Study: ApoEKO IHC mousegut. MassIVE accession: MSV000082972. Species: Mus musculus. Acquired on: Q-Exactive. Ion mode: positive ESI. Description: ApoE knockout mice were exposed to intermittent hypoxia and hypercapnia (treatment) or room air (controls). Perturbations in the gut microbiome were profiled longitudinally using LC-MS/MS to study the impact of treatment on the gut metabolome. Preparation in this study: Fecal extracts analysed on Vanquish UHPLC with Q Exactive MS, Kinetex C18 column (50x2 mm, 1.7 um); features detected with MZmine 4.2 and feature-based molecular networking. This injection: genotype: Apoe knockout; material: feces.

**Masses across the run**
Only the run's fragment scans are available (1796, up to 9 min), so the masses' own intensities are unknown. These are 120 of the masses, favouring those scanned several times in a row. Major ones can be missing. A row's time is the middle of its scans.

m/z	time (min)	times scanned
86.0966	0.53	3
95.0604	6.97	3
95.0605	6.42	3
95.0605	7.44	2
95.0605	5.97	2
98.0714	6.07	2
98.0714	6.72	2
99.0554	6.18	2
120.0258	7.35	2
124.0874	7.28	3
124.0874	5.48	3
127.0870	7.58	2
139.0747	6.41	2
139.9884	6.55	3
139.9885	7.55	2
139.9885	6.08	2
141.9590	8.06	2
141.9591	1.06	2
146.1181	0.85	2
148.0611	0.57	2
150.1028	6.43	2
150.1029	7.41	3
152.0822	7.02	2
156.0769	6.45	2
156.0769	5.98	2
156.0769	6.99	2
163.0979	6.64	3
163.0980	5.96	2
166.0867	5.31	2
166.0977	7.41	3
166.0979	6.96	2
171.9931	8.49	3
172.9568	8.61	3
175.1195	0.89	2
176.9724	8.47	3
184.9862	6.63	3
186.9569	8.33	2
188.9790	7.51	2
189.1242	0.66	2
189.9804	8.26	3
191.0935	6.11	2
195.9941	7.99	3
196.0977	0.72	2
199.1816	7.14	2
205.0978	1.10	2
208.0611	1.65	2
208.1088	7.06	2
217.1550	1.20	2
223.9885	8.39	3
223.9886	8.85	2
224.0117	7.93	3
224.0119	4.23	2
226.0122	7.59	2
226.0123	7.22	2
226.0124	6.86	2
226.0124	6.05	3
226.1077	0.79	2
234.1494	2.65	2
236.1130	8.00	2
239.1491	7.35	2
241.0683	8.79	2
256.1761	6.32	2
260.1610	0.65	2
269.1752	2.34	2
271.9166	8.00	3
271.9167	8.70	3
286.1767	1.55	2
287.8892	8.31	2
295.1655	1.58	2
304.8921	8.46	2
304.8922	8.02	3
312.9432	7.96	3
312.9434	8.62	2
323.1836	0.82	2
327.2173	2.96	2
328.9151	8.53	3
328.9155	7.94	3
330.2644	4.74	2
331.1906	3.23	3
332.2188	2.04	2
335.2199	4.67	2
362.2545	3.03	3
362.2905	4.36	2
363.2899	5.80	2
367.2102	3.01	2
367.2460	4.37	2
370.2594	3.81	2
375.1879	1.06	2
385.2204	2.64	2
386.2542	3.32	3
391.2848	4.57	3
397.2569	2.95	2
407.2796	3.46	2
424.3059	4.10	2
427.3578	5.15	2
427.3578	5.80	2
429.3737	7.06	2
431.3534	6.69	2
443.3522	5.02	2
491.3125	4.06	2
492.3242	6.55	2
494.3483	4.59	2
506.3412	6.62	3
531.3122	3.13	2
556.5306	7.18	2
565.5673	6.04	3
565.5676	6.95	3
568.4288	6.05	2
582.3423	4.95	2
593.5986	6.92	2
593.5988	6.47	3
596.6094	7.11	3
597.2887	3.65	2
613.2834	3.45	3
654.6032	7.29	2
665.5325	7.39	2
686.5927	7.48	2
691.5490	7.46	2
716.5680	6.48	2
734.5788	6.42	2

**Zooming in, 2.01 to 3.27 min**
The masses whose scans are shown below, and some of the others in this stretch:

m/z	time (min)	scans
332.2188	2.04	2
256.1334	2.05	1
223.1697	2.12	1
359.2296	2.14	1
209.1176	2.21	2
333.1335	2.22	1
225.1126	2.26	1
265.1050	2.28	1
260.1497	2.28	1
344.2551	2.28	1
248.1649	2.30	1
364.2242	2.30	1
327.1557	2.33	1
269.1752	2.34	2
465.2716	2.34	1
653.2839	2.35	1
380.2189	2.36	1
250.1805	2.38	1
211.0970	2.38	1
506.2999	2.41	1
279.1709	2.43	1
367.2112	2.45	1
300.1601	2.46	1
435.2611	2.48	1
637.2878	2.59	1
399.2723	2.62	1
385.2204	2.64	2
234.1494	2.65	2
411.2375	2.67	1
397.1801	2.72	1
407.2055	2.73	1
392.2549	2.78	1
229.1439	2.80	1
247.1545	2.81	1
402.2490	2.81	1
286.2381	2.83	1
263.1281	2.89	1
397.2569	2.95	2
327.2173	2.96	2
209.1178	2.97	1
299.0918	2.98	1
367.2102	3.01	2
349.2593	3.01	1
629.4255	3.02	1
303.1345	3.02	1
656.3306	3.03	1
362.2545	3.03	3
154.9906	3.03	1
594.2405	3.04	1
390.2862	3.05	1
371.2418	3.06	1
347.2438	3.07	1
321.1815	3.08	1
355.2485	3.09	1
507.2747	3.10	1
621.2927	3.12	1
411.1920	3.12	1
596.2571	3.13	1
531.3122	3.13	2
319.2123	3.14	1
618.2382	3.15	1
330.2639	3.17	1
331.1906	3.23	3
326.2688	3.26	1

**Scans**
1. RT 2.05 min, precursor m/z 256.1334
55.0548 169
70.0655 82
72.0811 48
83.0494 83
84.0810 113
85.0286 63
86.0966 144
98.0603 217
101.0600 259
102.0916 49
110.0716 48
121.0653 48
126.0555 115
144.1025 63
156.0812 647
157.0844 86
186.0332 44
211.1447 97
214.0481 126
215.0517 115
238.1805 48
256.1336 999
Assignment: C16H18NO2+; most likely C16H18NO2 as [M]+. No structure assigned.
Assigned peaks:
55.0548 = C4H7+
70.0655 = C4H8N+
72.0811 = C4H10N+
83.0494 = C5H7O+
84.0810 = C5H10N+
85.0286 = C4H5O2+
86.0966 = C5H12N+
98.0603 = C5H8NO+
101.0600 = C5H9O2+
102.0916 = C5H12NO+
121.0653 = C8H9O+
126.0555 = C6H8NO2+
156.0812 = C11H10N+
256.1336 = C16H18NO2+ precursor
Chance of each structure for C16H18NO2 [M]+:
O=C(O)CCCC[n+]1ccc(-c2ccccc2)cc1 (in silico) 0.20
other 0.80

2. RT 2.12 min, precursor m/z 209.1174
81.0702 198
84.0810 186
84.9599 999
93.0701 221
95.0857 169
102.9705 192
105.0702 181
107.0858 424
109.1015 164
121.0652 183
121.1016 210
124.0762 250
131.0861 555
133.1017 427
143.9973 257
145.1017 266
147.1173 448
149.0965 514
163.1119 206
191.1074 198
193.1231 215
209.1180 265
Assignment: Precursor loses H2O to 191.1074, CH2O2 to 163.1119, C2H4O2 to 149.0965, CH2O2 + H2O to 145.1017. Small ions: 163.1119 C11H15O+, 149.0965 C10H13O+, 147.1173 C11H15+, 145.1017 C11H13+, 133.1017 C10H13+, 131.0861 C10H11+, 121.1016 C9H13+, 121.0652 C8H9O+, 109.1015 C8H13+, 107.0858 C8H11+, 105.0702 C8H9+, 95.0857 C7H11+, 93.0701 C7H9+, 84.0810 C5H10N+, 81.0702 C6H9+. Commonly read as 84.0810 (lysine or pipecolate immonium), though other structures fit.

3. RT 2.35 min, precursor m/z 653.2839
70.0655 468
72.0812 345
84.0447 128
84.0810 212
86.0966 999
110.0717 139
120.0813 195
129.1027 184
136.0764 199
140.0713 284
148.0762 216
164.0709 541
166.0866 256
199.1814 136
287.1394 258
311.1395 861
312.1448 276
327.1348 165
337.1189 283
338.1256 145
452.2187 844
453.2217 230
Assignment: Small ions: 140.0713 C7H10NO2+, 136.0764 C8H10NO+, 129.1027 C6H13N2O+, 120.0813 C8H10N+, 110.0717 C5H8N3+, 86.0966 C5H12N+, 84.0810 C5H10N+, 84.0447 C4H6NO+, 72.0812 C4H10N+, 70.0655 C4H8N+. Commonly read as 136.0764 (tyrosine immonium), 120.0813 (phenylalanine immonium), 86.0966 (leucine or isoleucine immonium), though other structures fit.

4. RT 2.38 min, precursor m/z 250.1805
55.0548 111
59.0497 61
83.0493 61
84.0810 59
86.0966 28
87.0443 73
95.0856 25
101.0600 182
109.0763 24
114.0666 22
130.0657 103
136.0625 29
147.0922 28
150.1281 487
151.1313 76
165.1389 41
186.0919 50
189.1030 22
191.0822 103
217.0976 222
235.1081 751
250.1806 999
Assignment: Ion formula probably C15H24NO2+.

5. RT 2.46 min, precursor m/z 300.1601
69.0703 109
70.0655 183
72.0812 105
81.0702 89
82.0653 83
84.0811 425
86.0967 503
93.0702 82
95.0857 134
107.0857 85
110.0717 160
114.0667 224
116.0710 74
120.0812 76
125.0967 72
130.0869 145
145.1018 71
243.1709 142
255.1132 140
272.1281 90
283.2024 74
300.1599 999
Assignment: Ion formula probably C18H22NO3+.
Assigned peaks:
69.0703 = C5H9+
70.0655 = C4H8N+
72.0812 = C4H10N+
81.0702 = C6H9+
82.0653 = C5H8N+
84.0811 = C5H10N+
86.0967 = C5H12N+
93.0702 = C7H9+
95.0857 = C7H11+
107.0857 = C8H11+
120.0812 = C8H10N+
125.0967 = C8H13O+
130.0869 = C6H12NO2+
145.1018 = C11H13+
272.1281 = C16H18NO3+ loss of C2H4
300.1599 = C18H22NO3+ precursor

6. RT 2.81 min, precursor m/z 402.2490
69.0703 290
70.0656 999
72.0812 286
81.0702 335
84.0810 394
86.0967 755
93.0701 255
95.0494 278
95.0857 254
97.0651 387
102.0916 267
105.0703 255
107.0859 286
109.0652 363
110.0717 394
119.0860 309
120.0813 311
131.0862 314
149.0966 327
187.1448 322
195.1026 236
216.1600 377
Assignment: Ion formula probably C20H36NO7+.
Assigned peaks:
69.0703 = C5H9+
70.0656 = C4H8N+
72.0812 = C4H10N+
81.0702 = C6H9+
84.0810 = C5H10N+
86.0967 = C5H12N+
93.0701 = C7H9+
95.0494 = C6H7O+
95.0857 = C7H11+
97.0651 = C6H9O+
102.0916 = C5H12NO+
105.0703 = C8H9+
107.0859 = C8H11+
109.0652 = C7H9O+
119.0860 = C9H11+
120.0813 = C8H10N+
131.0862 = C10H11+
149.0966 = C10H13O+
195.1026 = C11H15O3+
216.1600 = C11H22NO3+

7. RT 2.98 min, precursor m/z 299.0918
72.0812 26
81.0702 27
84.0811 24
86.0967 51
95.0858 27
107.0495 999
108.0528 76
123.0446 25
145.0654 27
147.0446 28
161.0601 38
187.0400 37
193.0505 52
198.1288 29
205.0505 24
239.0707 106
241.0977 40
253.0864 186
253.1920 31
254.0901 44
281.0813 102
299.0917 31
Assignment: C17H15O5+; most likely C17H14O5 as [M+H]+. No structure assigned.
Assigned peaks:
107.0495 = C7H7O+
193.0505 = C10H9O4+
239.0707 = C15H11O3+ loss of C2H4O2
253.0864 = C16H13O3+ loss of CH2O2
281.0813 = C17H13O4+ loss of H2O
299.0917 = C17H15O5+ precursor
Chance of each structure for C17H14O5 [M+H]+:
O=C1C=C(c2ccc(O)cc2O)C(Cc2ccc(O)cc2)O1 0.50
Eutypoid D, O=C1OCC(Cc2ccc(O)cc2)=C1c1cc(O)cc(O)c1 0.04
O=C(O)C=C1c2ccc(O)cc2OC1Cc1ccc(O)cc1 0.04
other 0.42

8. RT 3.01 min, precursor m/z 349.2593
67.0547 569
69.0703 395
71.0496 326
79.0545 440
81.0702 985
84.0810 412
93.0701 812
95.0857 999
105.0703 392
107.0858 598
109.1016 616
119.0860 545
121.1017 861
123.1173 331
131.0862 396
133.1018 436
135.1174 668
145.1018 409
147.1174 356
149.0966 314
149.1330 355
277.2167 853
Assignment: Small ions: 149.1330 C11H17+, 149.0966 C10H13O+, 147.1174 C11H15+, 145.1018 C11H13+, 135.1174 C10H15+, 133.1018 C10H13+, 131.0862 C10H11+, 123.1173 C9H15+, 121.1017 C9H13+, 119.0860 C9H11+, 109.1016 C8H13+, 107.0858 C8H11+, 105.0703 C8H9+, 95.0857 C7H11+, 93.0701 C7H9+, 84.0810 C5H10N+, 81.0702 C6H9+, 79.0545 C6H7+, 71.0496 C4H7O+, 69.0703 C5H9+, 67.0547 C5H7+. Commonly read as 84.0810 (lysine or pipecolate immonium), though other structures fit.

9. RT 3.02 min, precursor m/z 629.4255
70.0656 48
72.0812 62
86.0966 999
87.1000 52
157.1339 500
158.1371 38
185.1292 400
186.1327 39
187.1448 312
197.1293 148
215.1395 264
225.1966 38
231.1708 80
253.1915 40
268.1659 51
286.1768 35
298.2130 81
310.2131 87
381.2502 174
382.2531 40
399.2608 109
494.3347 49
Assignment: C30H57N6O8+; most likely C30H56N6O8 as [M+H]+. No structure assigned.
Assigned peaks:
70.0656 = C4H8N+
72.0812 = C4H10N+
86.0966 = C5H12N+
157.1339 = C8H17N2O+
185.1292 = C9H17N2O2+
187.1448 = C9H19N2O2+
197.1293 = C10H17N2O2+
215.1395 = C10H19N2O3+
231.1708 = C11H23N2O3+
268.1659 = C13H22N3O3+
298.2130 = C15H28N3O3+
310.2131 = C16H28N3O3+
399.2608 = C19H35N4O5+
494.3347 = C25H44N5O5+

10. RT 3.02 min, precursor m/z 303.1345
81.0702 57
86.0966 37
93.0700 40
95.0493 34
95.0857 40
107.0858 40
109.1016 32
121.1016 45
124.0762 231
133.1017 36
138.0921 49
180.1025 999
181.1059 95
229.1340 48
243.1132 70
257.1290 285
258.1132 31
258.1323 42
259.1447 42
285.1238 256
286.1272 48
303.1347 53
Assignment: The ion is C16H19N2O4+.
Assigned peaks:
81.0702 = C6H9+
93.0700 = C7H9+
121.1016 = C9H13+
124.0762 = C7H10NO+
138.0921 = C8H12NO+
180.1025 = C10H14NO2+
229.1340 = C14H17N2O+ loss of C2H2O3
243.1132 = C14H15N2O2+ loss of C2H4O2
257.1290 = C15H17N2O2+ loss of CH2O2
259.1447 = C15H19N2O2+ loss of CO2
285.1238 = C16H17N2O3+ loss of H2O
303.1347 = C16H19N2O4+ precursor

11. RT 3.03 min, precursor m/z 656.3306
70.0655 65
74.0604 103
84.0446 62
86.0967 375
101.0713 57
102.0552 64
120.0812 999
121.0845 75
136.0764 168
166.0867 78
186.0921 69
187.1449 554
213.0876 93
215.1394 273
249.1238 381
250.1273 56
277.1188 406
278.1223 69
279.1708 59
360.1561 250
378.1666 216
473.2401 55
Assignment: C33H46N5O9+; most likely C33H45N5O9 as [M+H]+. No structure assigned.
Assigned peaks:
70.0655 = C4H8N+
74.0604 = C3H8NO+
84.0446 = C4H6NO+
86.0967 = C5H12N+
101.0713 = C4H9N2O+
102.0552 = C4H8NO2+
120.0812 = C8H10N+
136.0764 = C8H10NO+
166.0867 = C9H12NO2+
186.0921 = C12H12NO+
187.1449 = C9H19N2O2+
213.0876 = C9H13N2O4+
215.1394 = C10H19N2O3+
249.1238 = C13H17N2O3+
277.1188 = C14H17N2O4+
279.1708 = C15H23N2O3+
360.1561 = C18H22N3O5+
378.1666 = C18H24N3O6+
473.2401 = C24H33N4O6+
Chance of each structure for C33H45N5O9 [M+H]+:
CCC(C)C(NC(=O)C(NC(=O)C(CCC(=O)O)NC(=O)C(N)Cc1ccccc1)C(C)O)C(=O)NC(Cc1ccccc1)C(=O)O (in silico) 0.07
CC(C)CC(NC(=O)C(NC(=O)C(CCC(=O)O)NC(=O)C(N)Cc1ccccc1)C(C)O)C(=O)NC(Cc1ccccc1)C(=O)O (in silico) 0.06
other 0.87

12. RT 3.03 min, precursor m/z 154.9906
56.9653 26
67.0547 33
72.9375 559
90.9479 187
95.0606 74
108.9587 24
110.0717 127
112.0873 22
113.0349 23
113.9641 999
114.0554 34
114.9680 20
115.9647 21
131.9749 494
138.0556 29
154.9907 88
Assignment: Likely inorganic or metal-containing ion.

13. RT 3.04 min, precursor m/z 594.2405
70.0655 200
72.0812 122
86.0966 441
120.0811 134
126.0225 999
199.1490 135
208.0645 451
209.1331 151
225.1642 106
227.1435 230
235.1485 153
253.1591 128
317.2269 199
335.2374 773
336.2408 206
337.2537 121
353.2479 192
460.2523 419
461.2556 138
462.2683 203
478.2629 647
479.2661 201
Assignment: C26H44NO10S2+; most likely C26H43NO10S2 as [M+H]+. No structure assigned. Class: Steroids and steroid derivatives.
Assigned peaks:
70.0655 = C4H8N+
72.0812 = C4H10N+
86.0966 = C5H12N+
120.0811 = C8H10N+
126.0225 = C2H8NO3S+
199.1490 = C15H19+
208.0645 = C7H14NO4S+
209.1331 = C16H17+
225.1642 = C17H21+
227.1435 = C16H19O+
235.1485 = C18H19+
253.1591 = C18H21O+
317.2269 = C24H29+
335.2374 = C24H31O+
337.2537 = C24H33O+
353.2479 = C24H33O2+

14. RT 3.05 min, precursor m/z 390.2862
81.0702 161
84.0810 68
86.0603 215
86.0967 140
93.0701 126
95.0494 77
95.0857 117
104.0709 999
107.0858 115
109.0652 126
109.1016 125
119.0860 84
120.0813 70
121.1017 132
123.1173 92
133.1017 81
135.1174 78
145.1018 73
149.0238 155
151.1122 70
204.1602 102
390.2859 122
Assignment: Ion formula probably C20H40NO6+. This spectrum alone may not be enough to confirm it.
Assigned peaks:
81.0702 = C6H9+
93.0701 = C7H9+
95.0494 = C6H7O+
95.0857 = C7H11+
107.0858 = C8H11+
109.0652 = C7H9O+
109.1016 = C8H13+
119.0860 = C9H11+
121.1017 = C9H13+
123.1173 = C9H15+
133.1017 = C10H13+
135.1174 = C10H15+
145.1018 = C11H13+
149.0238 = C8H5O3+
151.1122 = C10H15O+
204.1602 = C10H22NO3+
390.2859 = C20H40NO6+ precursor

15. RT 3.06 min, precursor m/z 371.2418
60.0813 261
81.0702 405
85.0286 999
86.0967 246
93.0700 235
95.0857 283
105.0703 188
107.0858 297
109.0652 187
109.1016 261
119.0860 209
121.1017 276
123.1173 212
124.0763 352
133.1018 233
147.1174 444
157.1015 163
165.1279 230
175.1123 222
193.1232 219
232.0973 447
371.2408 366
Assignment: Ion formula probably C16H31N6O4+. This spectrum alone may not be enough to confirm it.
Assigned peaks:
60.0813 = C3H10N+
81.0702 = C6H9+
85.0286 = C4H5O2+
86.0967 = C5H12N+
93.0700 = C7H9+
95.0857 = C7H11+
105.0703 = C8H9+
107.0858 = C8H11+
109.0652 = C7H9O+
109.1016 = C8H13+
119.0860 = C9H11+
121.1017 = C9H13+
123.1173 = C9H15+
124.0763 = C7H10NO+
133.1018 = C10H13+
147.1174 = C11H15+
157.1015 = C12H13+
165.1279 = C11H17O+
175.1123 = C12H15O+
193.1232 = C12H17O2+
371.2408 = C16H31N6O4+ precursor

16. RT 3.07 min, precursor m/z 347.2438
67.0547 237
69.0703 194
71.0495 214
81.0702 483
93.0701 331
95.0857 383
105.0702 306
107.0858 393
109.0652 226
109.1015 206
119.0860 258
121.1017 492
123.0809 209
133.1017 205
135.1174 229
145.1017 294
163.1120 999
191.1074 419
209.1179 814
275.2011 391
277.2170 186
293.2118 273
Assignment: C18H35O6+; most likely C18H34O6 as [M+H]+. No structure assigned.
Assigned peaks:
67.0547 = C5H7+
69.0703 = C5H9+
71.0495 = C4H7O+
81.0702 = C6H9+
93.0701 = C7H9+
95.0857 = C7H11+
105.0702 = C8H9+
107.0858 = C8H11+
109.0652 = C7H9O+
109.1015 = C8H13+
119.0860 = C9H11+
121.1017 = C9H13+
123.0809 = C8H11O+
133.1017 = C10H13+
135.1174 = C10H15+
145.1017 = C11H13+
163.1120 = C11H15O+
275.2011 = C18H27O2+
293.2118 = C18H29O3+ loss of 3 H2O

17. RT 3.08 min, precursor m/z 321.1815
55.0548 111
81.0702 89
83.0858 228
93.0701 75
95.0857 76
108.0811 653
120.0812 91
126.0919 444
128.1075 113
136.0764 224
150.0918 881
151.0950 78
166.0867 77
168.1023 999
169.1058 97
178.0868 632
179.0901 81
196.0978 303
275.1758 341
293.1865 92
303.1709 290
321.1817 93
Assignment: C17H25N2O4+; most likely C17H24N2O4 as [M+H]+. No structure assigned.
Assigned peaks:
55.0548 = C4H7+
81.0702 = C6H9+
83.0858 = C6H11+
93.0701 = C7H9+
95.0857 = C7H11+
108.0811 = C7H10N+
120.0812 = C8H10N+
126.0919 = C7H12NO+
128.1075 = C7H14NO+
136.0764 = C8H10NO+
150.0918 = C9H12NO+
166.0867 = C9H12NO2+
168.1023 = C9H14NO2+
178.0868 = C10H12NO2+
196.0978 = C10H14NO3+
275.1758 = C16H23N2O2+ loss of CH2O2
293.1865 = C16H25N2O3+ loss of CO
303.1709 = C17H23N2O3+ loss of H2O
321.1817 = C17H25N2O4+ precursor

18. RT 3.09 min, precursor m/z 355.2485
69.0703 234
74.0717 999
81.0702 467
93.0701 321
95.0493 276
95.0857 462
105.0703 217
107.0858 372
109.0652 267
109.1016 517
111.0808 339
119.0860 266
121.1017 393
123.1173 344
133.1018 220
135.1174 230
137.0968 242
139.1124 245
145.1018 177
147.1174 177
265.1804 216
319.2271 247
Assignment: Precursor loses 2 H2O to 319.2271. Small ions: 147.1174 C11H15+, 145.1018 C11H13+, 139.1124 C9H15O+, 137.0968 C9H13O+, 135.1174 C10H15+, 133.1018 C10H13+, 123.1173 C9H15+, 121.1017 C9H13+, 119.0860 C9H11+, 111.0808 C7H11O+, 109.1016 C8H13+, 109.0652 C7H9O+, 107.0858 C8H11+, 105.0703 C8H9+, 95.0857 C7H11+, 95.0493 C6H7O+, 93.0701 C7H9+, 81.0702 C6H9+, 74.0717 C2H8N3+, 69.0703 C5H9+.

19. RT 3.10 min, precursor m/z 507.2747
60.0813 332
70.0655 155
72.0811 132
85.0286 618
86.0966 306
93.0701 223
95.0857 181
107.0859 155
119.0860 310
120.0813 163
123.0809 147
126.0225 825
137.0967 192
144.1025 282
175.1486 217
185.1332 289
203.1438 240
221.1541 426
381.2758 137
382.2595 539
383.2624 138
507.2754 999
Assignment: C23H43N2O8S+; most likely C23H42N2O8S as [M+H]+. No structure assigned.
Assigned peaks:
60.0813 = C3H10N+
70.0655 = C4H8N+
72.0811 = C4H10N+
85.0286 = C4H5O2+
86.0966 = C5H12N+
93.0701 = C7H9+
95.0857 = C7H11+
107.0859 = C8H11+
119.0860 = C9H11+
120.0813 = C8H10N+
123.0809 = C8H11O+
126.0225 = C2H8NO3S+
137.0967 = C9H13O+
144.1025 = C7H14NO2+
175.1486 = C13H19+
185.1332 = C14H17+
203.1438 = C14H19O+
221.1541 = C14H21O2+
381.2758 = C21H37N2O4+
382.2595 = C21H36NO5+
507.2754 = C23H43N2O8S+ precursor
Chance of each structure for C23H42N2O8S [M+H]+:
C[N+](C)(C)CC(CC(=O)[O-])OC(=O)CCCCCCCC=CCCCC(=O)NCCS(=O)(=O)O (in silico) 0.11
other 0.89

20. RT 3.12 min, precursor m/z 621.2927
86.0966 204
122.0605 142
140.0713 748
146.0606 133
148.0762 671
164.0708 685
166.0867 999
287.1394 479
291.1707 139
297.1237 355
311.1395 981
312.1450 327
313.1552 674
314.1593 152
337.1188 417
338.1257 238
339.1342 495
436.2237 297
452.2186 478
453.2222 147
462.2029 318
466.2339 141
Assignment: C33H41N4O8+; most likely C33H40N4O8 as [M+H]+. No structure assigned.
Assigned peaks:
86.0966 = C5H12N+
122.0605 = C7H8NO+
140.0713 = C7H10NO2+
146.0606 = C9H8NO+
148.0762 = C9H10NO+
164.0708 = C9H10NO2+
166.0867 = C9H12NO2+
287.1394 = C16H19N2O3+
291.1707 = C16H23N2O3+
297.1237 = C17H17N2O3+
311.1395 = C18H19N2O3+
313.1552 = C18H21N2O3+
337.1188 = C19H17N2O4+
338.1257 = C16H20NO7+
339.1342 = C19H19N2O4+
436.2237 = C25H30N3O4+
452.2186 = C25H30N3O5+
462.2029 = C26H28N3O5+
466.2339 = C26H32N3O5+

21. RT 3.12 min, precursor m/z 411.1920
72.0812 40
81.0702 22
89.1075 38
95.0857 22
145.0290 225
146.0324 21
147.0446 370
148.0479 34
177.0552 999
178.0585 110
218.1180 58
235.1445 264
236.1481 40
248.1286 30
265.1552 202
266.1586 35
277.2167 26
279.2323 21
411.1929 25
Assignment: Likely COc1cc(C=CC(=O)NCCCCNC(=O)C=Cc2ccc(O)cc2)ccc1O (C23H26N2O5, [M+H]+).
Assigned peaks:
72.0812 = C4H10N+
145.0290 = C9H5O2+
147.0446 = C9H7O2+ coumaroyl acylium
177.0552 = C10H9O3+ feruloyl acylium
218.1180 = C13H16NO2+ (*CCCCNC(=O)C=Cc1ccc(O)cc1)
235.1445 = C13H19N2O2+ (*NCCCCNC(=O)C=Cc1ccc(O)cc1)
265.1552 = C14H21N2O3+
411.1929 = C23H27N2O5+ precursor
Chance of each structure for C23H26N2O5 [M+H]+:
COc1cc(C=CC(=O)NCCCCNC(=O)C=Cc2ccc(O)cc2)ccc1O 0.72
Coumaroyl feruloylputrescine, COc1cc(C=CC(=O)N(CCCCN)C(=O)C=Cc2ccc(O)cc2)ccc1O 0.04
other 0.24

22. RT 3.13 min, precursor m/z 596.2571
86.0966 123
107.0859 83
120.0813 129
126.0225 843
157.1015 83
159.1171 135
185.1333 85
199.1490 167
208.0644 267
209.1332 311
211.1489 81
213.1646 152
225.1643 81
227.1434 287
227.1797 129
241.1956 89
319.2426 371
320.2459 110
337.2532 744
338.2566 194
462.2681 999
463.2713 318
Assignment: The ion is C26H46NO10S2+.
Assigned peaks:
86.0966 = C5H12N+
107.0859 = C8H11+
120.0813 = C8H10N+
126.0225 = C2H8NO3S+
157.1015 = C12H13+
159.1171 = C12H15+
185.1333 = C14H17+
199.1490 = C15H19+
208.0644 = C7H14NO4S+
209.1332 = C16H17+
211.1489 = C16H19+
213.1646 = C16H21+
225.1643 = C17H21+
227.1434 = C16H19O+
227.1797 = C17H23+
241.1956 = C18H25+
319.2426 = C24H31+
337.2532 = C24H33O+

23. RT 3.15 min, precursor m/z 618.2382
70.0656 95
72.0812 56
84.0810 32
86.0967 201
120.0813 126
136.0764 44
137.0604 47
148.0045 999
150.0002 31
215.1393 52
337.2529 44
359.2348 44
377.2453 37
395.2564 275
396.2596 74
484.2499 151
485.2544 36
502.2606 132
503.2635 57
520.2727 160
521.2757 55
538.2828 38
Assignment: Tentatively 3-Sulfocholyltaurine, CC(CCC(=O)NCCS(=O)(=O)O)C1CCC2C3C(O)CC4CC(OS(=O)(=O)O)CCC4(C)C3CC(O)C12C or a related isomer (C26H45NO10S2, [M+Na]+). Class: Steroids and steroid derivatives.
Assigned peaks:
70.0656 = C4H8N+
72.0812 = C4H10N+
86.0967 = C5H12N+
120.0813 = C8H10N+
136.0764 = C8H10NO+
137.0604 = C8H9O2+
148.0045 = C2H7NNaO3S+
337.2529 = C24H33O+
520.2727 = C26H43NNaO6S+ loss of H2O4S
Chance of each structure for C26H45NO10S2 [M+Na]+:
3-Sulfocholyltaurine, CC(CCC(=O)NCCS(=O)(=O)O)C1CCC2C3C(O)CC4CC(OS(=O)(=O)O)CCC4(C)C3CC(O)C12C 0.13
CC(CCC(=O)NCCS(=O)(=O)O)C1CCC2C3C(OS(=O)(=O)O)CC4CC(O)CCC4(C)C3CC(O)C12C 0.09
CC(CCC(=O)NCCS(=O)(=O)O)C1CCC2C3C(OS(=O)(=O)O)C(O)C4CC(O)CCC4(C)C3CCC12C 0.07
other 0.71

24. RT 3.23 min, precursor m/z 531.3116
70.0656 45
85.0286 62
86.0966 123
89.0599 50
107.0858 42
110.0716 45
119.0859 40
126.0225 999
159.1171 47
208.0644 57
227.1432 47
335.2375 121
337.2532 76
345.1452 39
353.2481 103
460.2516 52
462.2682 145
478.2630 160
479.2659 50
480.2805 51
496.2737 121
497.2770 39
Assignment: Ion formula probably C26H47N2O7S+.
Assigned peaks:
70.0656 = C4H8N+
85.0286 = C4H5O2+
86.0966 = C5H12N+
107.0858 = C8H11+
126.0225 = C2H8NO3S+
159.1171 = C12H15+
208.0644 = C7H14NO4S+
227.1432 = C16H19O+
460.2516 = C26H38NO4S+
478.2630 = C26H40NO5S+ loss of 2 H2O + NH3
496.2737 = C26H42NO6S+ loss of H2O + NH3
Chance of each structure for C26H43NO7S [M+NH4]+:
CC(CCC(=O)NCCS(=O)(=O)O)C1CCC2C3C(=O)C(O)C4CC(O)CCC4(C)C3CCC12C (in silico) 0.14
other 0.86

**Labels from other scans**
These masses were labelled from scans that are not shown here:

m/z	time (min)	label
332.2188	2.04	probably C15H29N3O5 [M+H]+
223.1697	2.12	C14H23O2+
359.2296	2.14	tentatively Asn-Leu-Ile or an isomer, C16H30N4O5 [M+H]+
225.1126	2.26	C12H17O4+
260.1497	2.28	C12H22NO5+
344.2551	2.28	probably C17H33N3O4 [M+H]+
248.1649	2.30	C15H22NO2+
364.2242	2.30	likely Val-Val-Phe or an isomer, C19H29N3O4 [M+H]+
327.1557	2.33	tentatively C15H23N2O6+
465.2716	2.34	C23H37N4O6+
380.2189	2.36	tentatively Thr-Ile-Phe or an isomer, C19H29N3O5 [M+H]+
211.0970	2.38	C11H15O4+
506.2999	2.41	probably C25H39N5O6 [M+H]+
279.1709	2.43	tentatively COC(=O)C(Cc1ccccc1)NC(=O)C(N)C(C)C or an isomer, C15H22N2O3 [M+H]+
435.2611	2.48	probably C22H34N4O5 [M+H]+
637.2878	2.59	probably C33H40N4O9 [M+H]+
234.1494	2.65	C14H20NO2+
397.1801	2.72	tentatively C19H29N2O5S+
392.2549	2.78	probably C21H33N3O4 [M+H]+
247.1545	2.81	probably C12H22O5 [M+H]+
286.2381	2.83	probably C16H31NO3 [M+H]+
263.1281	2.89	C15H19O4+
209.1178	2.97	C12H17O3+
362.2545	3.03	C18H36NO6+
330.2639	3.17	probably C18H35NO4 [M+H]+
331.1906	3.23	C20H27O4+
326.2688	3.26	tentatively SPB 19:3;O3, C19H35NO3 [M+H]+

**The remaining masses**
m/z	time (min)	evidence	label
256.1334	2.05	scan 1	probably C16H18NO2 [M]+
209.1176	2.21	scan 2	unassigned
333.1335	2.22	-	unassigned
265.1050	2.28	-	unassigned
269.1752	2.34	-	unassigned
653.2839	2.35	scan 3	unassigned
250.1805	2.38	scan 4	tentatively C15H24NO2+
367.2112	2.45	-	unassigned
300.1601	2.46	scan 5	tentatively C18H22NO3+
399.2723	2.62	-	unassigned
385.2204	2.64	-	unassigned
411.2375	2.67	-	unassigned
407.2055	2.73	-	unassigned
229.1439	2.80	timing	probably [M+H-H2O]+ of the molecule that gives 247.1545 (C12H22O5)
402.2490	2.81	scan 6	tentatively C20H36NO7+
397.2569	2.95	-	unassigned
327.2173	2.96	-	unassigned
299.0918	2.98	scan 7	probably C17H14O5 [M+H]+
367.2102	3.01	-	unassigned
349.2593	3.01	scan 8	unassigned
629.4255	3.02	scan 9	probably C30H56N6O8 [M+H]+
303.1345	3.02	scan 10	C16H19N2O4+
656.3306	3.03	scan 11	probably C33H45N5O9 [M+H]+
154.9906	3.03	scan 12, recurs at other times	probably an inorganic or metal-containing ion (perhaps background, or a peak's tail)
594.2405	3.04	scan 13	probably C26H43NO10S2 [M+H]+
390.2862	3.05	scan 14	tentatively C20H40NO6+
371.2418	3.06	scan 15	tentatively C16H31N6O4+
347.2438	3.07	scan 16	probably C18H34O6 [M+H]+
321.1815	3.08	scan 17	probably C17H24N2O4 [M+H]+
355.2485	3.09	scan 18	unassigned
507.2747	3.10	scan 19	probably C23H42N2O8S [M+H]+
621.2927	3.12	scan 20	probably C33H40N4O8 [M+H]+
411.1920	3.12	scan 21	likely COc1cc(C=CC(=O)NCCCCNC(=O)C=Cc2ccc(O)cc2)ccc1O, C23H26N2O5 [M+H]+
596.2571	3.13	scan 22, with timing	probably [M+H]+ of the molecule that gives 618.2382 (tentatively 3-Sulfocholyltaurine or an isomer)
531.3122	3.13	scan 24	tentatively C26H47N2O7S+
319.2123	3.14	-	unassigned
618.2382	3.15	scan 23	tentatively 3-Sulfocholyltaurine or an isomer, C26H45NO10S2 [M+Na]+

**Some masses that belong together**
- At 2.81 min, 2 masses probably come from one molecule, C12H22O5: 247.1545 [M+H]+ and 229.1439 [M+H-H2O]+.
- At 3.15 min, 2 masses probably come from one molecule, tentatively 3-Sulfocholyltaurine or an isomer (C26H45NO10S2): 618.2382 [M+Na]+ and 596.2571 [M+H]+.